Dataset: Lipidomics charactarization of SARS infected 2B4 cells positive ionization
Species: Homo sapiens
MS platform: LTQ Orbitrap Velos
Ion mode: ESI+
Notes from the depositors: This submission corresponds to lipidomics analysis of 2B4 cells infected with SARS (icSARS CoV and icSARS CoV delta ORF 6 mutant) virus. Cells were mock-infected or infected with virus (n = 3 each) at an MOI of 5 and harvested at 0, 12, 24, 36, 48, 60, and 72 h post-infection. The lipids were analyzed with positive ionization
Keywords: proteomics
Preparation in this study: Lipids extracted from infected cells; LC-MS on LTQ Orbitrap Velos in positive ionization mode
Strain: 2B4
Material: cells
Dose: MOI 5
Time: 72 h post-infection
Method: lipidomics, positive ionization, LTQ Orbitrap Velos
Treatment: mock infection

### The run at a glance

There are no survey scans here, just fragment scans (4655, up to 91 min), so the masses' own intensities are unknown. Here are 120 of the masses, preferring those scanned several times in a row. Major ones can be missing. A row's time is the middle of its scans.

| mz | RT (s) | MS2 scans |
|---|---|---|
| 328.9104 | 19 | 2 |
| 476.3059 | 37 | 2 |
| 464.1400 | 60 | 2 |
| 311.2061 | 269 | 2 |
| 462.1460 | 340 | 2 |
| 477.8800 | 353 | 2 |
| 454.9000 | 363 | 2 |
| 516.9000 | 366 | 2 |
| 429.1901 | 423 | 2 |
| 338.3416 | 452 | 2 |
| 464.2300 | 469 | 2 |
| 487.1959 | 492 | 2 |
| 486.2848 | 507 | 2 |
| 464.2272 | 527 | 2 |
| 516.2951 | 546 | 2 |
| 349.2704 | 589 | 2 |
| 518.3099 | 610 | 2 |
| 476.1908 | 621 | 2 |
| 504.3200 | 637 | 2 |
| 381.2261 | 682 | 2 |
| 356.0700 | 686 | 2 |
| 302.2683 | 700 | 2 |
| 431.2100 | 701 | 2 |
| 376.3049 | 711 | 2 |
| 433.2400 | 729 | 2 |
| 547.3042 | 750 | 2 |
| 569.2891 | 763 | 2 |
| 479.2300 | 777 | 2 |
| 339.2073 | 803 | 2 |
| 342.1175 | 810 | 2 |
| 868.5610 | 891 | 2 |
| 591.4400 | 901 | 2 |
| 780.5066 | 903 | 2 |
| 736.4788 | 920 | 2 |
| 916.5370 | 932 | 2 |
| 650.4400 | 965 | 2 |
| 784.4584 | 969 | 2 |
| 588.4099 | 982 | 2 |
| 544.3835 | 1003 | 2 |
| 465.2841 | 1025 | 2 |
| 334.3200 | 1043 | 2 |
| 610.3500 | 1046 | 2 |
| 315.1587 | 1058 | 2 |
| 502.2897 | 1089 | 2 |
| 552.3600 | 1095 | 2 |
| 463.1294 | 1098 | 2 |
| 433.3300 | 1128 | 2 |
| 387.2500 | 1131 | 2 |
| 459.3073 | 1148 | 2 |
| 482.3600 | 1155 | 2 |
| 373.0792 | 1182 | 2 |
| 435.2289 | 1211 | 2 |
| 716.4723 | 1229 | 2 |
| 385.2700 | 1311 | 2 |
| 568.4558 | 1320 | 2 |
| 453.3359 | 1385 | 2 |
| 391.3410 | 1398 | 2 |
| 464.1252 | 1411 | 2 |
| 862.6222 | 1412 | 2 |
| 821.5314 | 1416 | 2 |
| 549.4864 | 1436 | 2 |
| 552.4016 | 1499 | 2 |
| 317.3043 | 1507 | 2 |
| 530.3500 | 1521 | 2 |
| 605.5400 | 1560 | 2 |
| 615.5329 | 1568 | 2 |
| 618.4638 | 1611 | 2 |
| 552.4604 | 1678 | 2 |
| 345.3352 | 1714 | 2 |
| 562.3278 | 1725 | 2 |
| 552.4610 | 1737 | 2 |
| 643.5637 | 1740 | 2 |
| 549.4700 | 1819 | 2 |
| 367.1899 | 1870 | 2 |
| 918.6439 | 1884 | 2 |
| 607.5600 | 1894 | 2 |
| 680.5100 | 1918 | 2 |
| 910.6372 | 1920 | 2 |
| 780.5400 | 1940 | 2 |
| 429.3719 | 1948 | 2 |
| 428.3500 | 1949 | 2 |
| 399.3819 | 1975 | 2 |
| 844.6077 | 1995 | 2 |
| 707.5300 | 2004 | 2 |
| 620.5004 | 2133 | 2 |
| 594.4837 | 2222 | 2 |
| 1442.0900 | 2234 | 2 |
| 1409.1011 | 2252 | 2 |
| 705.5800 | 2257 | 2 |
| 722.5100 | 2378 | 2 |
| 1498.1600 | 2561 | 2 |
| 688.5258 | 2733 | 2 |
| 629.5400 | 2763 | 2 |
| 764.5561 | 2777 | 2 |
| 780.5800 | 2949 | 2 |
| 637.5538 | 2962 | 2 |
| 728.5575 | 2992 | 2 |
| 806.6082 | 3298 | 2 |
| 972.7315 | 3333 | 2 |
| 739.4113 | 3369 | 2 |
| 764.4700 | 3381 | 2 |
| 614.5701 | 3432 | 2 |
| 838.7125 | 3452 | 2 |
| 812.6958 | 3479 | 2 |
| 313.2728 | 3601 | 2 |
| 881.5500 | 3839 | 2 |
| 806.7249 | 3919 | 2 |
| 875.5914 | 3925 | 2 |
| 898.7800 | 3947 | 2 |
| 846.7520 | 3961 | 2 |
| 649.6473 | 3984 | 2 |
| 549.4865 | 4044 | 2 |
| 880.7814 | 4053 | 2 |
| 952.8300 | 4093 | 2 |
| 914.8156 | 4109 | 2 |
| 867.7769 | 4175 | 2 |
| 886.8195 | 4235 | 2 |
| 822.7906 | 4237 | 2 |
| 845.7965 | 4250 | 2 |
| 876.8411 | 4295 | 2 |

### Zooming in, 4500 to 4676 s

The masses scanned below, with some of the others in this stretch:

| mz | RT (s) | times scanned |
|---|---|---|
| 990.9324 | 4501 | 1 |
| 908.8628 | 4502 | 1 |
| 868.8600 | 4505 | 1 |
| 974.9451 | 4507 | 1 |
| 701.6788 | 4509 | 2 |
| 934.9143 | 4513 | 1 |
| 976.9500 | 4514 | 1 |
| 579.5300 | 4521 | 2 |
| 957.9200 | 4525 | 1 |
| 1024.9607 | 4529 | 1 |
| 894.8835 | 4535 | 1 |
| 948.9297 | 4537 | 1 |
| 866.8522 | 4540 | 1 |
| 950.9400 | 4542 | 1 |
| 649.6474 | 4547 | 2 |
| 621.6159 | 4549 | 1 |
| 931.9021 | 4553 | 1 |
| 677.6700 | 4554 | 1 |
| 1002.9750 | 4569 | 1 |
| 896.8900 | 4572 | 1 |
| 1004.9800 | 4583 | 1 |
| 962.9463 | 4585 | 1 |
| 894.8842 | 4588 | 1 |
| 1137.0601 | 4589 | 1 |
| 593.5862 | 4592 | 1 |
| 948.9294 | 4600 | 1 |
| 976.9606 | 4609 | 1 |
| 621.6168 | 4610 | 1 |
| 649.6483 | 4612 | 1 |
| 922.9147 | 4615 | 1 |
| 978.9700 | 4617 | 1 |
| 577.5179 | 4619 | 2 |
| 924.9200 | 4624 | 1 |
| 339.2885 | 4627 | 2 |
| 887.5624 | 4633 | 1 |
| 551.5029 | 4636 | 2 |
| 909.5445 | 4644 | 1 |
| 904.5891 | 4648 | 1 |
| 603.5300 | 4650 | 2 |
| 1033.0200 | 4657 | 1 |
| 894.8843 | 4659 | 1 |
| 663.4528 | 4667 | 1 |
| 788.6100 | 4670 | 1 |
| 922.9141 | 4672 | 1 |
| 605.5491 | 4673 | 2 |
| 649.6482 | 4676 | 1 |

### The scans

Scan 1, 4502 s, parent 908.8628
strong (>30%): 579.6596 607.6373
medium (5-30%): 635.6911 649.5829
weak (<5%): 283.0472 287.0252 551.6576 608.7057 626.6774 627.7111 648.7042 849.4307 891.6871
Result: The ion is C57H114NO6+. Estimated probability 0.98. Likely class: Glycerolipids.
Annotated peaks:
- 648.7042: C44H90NO+
- 607.6373: C41H83O2+

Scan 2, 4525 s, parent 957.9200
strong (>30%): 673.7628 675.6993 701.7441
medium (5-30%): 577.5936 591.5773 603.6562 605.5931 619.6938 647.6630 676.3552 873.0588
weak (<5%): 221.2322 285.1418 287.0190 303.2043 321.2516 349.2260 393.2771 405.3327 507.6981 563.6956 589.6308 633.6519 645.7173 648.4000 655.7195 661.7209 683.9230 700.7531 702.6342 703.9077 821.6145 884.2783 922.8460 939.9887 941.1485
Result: Tentative composition C63H121O5+.

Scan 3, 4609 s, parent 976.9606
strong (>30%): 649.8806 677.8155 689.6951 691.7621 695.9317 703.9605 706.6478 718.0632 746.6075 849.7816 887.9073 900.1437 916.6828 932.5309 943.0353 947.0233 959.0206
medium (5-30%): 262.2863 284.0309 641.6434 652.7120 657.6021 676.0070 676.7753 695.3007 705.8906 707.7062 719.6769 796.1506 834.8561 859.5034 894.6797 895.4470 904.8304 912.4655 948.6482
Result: Tentative composition C63H126NO5+. This scan alone may not settle the call.

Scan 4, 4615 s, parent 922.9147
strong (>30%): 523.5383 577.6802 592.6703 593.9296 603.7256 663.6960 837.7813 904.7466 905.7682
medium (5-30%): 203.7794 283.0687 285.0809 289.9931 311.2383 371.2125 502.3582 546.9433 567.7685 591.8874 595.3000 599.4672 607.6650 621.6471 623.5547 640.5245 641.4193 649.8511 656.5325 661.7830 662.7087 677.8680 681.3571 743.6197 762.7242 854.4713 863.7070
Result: Tentative composition C59H120NO5+. This scan alone may not settle the call.

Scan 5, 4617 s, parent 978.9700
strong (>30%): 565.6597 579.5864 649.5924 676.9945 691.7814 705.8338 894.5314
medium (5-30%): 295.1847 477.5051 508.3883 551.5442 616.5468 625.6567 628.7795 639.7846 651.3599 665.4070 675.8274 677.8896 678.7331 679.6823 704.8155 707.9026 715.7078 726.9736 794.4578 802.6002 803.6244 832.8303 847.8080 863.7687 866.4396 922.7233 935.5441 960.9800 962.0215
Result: Tentative composition C63H126NO5+. The selected precursor is its M+2 isotope peak.

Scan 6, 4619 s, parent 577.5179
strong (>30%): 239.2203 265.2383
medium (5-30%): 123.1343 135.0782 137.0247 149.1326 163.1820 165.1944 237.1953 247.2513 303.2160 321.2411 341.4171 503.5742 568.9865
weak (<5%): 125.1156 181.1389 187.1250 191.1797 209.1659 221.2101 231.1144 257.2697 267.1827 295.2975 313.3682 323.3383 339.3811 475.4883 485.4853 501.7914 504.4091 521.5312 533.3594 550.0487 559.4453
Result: Tentative composition C37H69O4+. Much of the strong signal is not assigned to this ion.

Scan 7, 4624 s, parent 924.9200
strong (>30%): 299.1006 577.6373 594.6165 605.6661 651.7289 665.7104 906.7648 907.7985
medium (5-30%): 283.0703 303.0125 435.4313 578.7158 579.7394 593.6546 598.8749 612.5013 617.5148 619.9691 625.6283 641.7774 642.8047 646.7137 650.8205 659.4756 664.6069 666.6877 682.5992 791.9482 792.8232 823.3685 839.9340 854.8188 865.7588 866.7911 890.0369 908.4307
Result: Tentative composition C59H120NO5+. The selected precursor is its M+2 isotope peak.

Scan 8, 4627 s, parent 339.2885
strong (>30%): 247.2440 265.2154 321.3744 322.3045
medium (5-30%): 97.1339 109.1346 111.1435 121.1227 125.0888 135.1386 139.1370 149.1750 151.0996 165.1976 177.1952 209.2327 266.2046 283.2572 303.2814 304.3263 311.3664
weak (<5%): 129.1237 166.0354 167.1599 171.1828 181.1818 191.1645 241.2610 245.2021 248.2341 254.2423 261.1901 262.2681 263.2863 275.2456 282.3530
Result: Tentative composition C21H39O3+. Much of the strong signal is not assigned to this ion.

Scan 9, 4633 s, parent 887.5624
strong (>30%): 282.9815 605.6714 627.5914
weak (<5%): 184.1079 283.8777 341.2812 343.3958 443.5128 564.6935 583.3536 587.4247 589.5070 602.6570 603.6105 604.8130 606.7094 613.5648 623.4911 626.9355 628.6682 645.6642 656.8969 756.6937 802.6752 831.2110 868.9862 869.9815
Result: C45H85NaO13P+; most likely C45H85O13P as [M+Na]+. No structure assigned. Estimated probability 0.90. Likely class: Glycerophospholipids. This scan alone may not settle the call.
Annotated peaks:
- 627.5914: C39H79O5+
- 282.9815: C5H9NaO10P+

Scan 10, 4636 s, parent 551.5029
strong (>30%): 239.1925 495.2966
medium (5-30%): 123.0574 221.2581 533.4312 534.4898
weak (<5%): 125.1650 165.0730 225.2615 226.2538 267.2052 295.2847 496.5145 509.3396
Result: The ion is C35H67O4+. This scan alone may not settle the call.

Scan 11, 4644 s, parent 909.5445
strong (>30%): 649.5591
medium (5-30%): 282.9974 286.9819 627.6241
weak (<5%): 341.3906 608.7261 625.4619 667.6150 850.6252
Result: Tentative composition C47H83NaO13P+. This scan alone may not settle the call. Estimated probability 0.70.
Annotated peaks:
- 649.5591: C37H77O8+
- 282.9974: C9H9NaO7P+

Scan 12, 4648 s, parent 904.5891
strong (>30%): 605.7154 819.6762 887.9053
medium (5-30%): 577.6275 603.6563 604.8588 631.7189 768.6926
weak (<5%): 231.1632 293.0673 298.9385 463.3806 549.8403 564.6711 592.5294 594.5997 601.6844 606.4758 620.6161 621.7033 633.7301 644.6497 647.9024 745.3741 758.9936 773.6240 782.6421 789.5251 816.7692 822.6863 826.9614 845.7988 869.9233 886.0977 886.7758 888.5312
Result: Tentative composition C47H87NO13P+. Much of the strong signal is not assigned to this ion.

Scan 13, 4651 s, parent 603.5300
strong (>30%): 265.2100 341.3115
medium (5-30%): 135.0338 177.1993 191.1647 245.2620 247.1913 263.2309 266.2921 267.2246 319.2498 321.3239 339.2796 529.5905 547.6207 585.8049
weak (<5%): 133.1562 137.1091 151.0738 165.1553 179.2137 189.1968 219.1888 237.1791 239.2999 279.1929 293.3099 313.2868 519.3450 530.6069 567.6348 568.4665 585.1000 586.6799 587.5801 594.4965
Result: The ion is C39H71O4+. This scan alone may not settle the call. Much of the strong signal is not assigned to this ion.

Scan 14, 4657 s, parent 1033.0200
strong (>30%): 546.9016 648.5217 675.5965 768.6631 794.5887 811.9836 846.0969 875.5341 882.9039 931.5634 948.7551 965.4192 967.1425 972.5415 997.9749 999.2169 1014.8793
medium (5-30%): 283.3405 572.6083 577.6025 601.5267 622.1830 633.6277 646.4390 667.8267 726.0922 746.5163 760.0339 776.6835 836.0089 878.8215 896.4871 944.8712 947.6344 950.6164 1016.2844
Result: Tentative composition C67H132NO5+. The selected precursor is its M+2 isotope peak.

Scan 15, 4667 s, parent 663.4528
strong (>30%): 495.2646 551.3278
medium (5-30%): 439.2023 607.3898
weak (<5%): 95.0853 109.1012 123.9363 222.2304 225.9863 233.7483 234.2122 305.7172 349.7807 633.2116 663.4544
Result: Likely Tris(2,4-di-tert-butylphenyl)phosphate, CC(C)(C)c1ccc(OP(=O)(Oc2ccc(C(C)(C)C)cc2C(C)(C)C)Oc2ccc(C(C)(C)C)cc2C(C)(C)C)c(C(C)(C)C)c1 or a close isomer (C42H63O4P, [M+H]+). Estimated probability 0.75. Likely class: Organic phosphoric acids and derivatives.
Annotated peaks:
- 663.4544: precursor
- 607.3898: C38H56O4P+
- 551.3278: C34H48O4P+
- 495.2646: C30H40O4P+
- 439.2023: C26H32O4P+
Structure candidates for C42H63O4P [M+H]+, most likely first:
- Tris(2,4-di-tert-butylphenyl)phosphate, CC(C)(C)c1ccc(OP(=O)(Oc2ccc(C(C)(C)C)cc2C(C)(C)C)Oc2ccc(C(C)(C)C)cc2C(C)(C)C)c(C(C)(C)C)c1 (0.43)
- tris(3,5-ditert-butylphenyl) phosphate, CC(C)(C)c1cc(OP(=O)(Oc2cc(C(C)(C)C)cc(C(C)(C)C)c2)Oc2cc(C(C)(C)C)cc(C(C)(C)C)c2)cc(C(C)(C)C)c1 (0.04)
- none of these (0.53)

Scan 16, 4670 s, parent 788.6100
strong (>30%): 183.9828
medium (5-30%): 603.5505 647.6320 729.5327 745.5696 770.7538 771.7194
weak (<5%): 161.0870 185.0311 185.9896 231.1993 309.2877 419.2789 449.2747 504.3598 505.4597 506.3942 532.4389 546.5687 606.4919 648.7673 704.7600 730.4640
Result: Tentative composition C44H87NO8P+. This scan alone may not settle the call. Much of the strong signal is not assigned to this ion.

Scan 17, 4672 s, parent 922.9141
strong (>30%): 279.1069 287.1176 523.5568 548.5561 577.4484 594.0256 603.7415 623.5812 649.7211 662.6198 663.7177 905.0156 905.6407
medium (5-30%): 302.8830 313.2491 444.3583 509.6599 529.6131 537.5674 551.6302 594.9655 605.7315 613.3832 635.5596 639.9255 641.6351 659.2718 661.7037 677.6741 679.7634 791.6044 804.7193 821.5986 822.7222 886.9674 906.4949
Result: Tentative composition C59H120NO5+. This scan alone may not settle the call.

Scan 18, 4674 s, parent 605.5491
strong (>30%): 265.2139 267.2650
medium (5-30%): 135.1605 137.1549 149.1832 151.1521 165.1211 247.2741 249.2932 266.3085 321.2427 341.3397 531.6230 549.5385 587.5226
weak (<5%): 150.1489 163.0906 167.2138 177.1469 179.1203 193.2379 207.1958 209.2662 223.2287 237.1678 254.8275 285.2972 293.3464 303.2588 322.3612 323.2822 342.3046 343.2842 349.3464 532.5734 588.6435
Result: The ion is C39H73O4+. This scan alone may not settle the call.

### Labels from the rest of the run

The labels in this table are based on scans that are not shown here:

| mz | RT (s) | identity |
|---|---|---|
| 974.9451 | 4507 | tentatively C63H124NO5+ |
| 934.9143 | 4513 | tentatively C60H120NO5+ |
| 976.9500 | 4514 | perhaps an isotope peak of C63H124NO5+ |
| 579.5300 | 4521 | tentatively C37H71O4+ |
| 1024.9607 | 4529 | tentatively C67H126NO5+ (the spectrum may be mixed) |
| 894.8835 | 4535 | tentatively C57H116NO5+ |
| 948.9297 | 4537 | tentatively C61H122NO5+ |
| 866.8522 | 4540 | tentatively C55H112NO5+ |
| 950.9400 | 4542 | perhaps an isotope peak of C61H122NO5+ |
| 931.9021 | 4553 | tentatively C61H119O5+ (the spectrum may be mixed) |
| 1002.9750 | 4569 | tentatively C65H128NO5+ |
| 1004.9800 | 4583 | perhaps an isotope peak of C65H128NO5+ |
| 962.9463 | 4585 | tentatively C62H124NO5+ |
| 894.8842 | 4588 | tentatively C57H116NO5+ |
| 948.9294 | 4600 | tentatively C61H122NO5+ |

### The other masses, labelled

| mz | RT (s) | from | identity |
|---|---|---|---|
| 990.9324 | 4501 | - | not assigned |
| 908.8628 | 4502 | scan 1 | C57H114NO6+ |
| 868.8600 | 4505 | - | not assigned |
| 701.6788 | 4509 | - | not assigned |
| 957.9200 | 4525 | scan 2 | tentatively C63H121O5+ |
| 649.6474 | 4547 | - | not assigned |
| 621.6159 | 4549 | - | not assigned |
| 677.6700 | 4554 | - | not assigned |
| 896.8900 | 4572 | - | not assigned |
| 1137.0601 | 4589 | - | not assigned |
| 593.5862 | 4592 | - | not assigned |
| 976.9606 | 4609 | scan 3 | tentatively C63H126NO5+ |
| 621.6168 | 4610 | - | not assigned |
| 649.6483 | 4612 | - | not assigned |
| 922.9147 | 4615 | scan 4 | tentatively C59H120NO5+ |
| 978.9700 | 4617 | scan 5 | perhaps an isotope peak of C63H126NO5+ |
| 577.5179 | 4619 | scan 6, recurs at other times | tentatively C37H69O4+ (the spectrum may be mixed) (perhaps background, or a peak's tail) |
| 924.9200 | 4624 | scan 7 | perhaps an isotope peak of C59H120NO5+ |
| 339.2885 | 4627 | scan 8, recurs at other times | tentatively C21H39O3+ (the spectrum may be mixed) (perhaps background, or a peak's tail) |
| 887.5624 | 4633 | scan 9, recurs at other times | probably C45H85O13P [M+Na]+ (perhaps background, or a peak's tail) |
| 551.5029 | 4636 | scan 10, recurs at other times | probably C35H67O4+ (perhaps background, or a peak's tail) |
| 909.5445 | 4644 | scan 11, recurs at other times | tentatively C47H83NaO13P+ (perhaps background, or a peak's tail) |
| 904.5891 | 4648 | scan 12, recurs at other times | tentatively C47H87NO13P+ (the spectrum may be mixed) (perhaps background, or a peak's tail) |
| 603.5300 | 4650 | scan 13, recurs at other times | probably C39H71O4+ (the spectrum may be mixed) (perhaps background, or a peak's tail) |
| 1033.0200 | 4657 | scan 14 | perhaps an isotope peak of C67H132NO5+ |
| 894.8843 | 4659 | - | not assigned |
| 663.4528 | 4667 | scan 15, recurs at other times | likely Tris(2,4-di-tert-butylphenyl)phosphate or an isomer, C42H63O4P [M+H]+, usually a lab contaminant (perhaps background, or a peak's tail) |
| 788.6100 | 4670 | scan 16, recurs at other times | tentatively C44H87NO8P+ (the spectrum may be mixed) (perhaps background, or a peak's tail) |
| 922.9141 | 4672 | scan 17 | tentatively C59H120NO5+ |
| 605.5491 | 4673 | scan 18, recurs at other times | probably C39H73O4+ (perhaps background, or a peak's tail) |
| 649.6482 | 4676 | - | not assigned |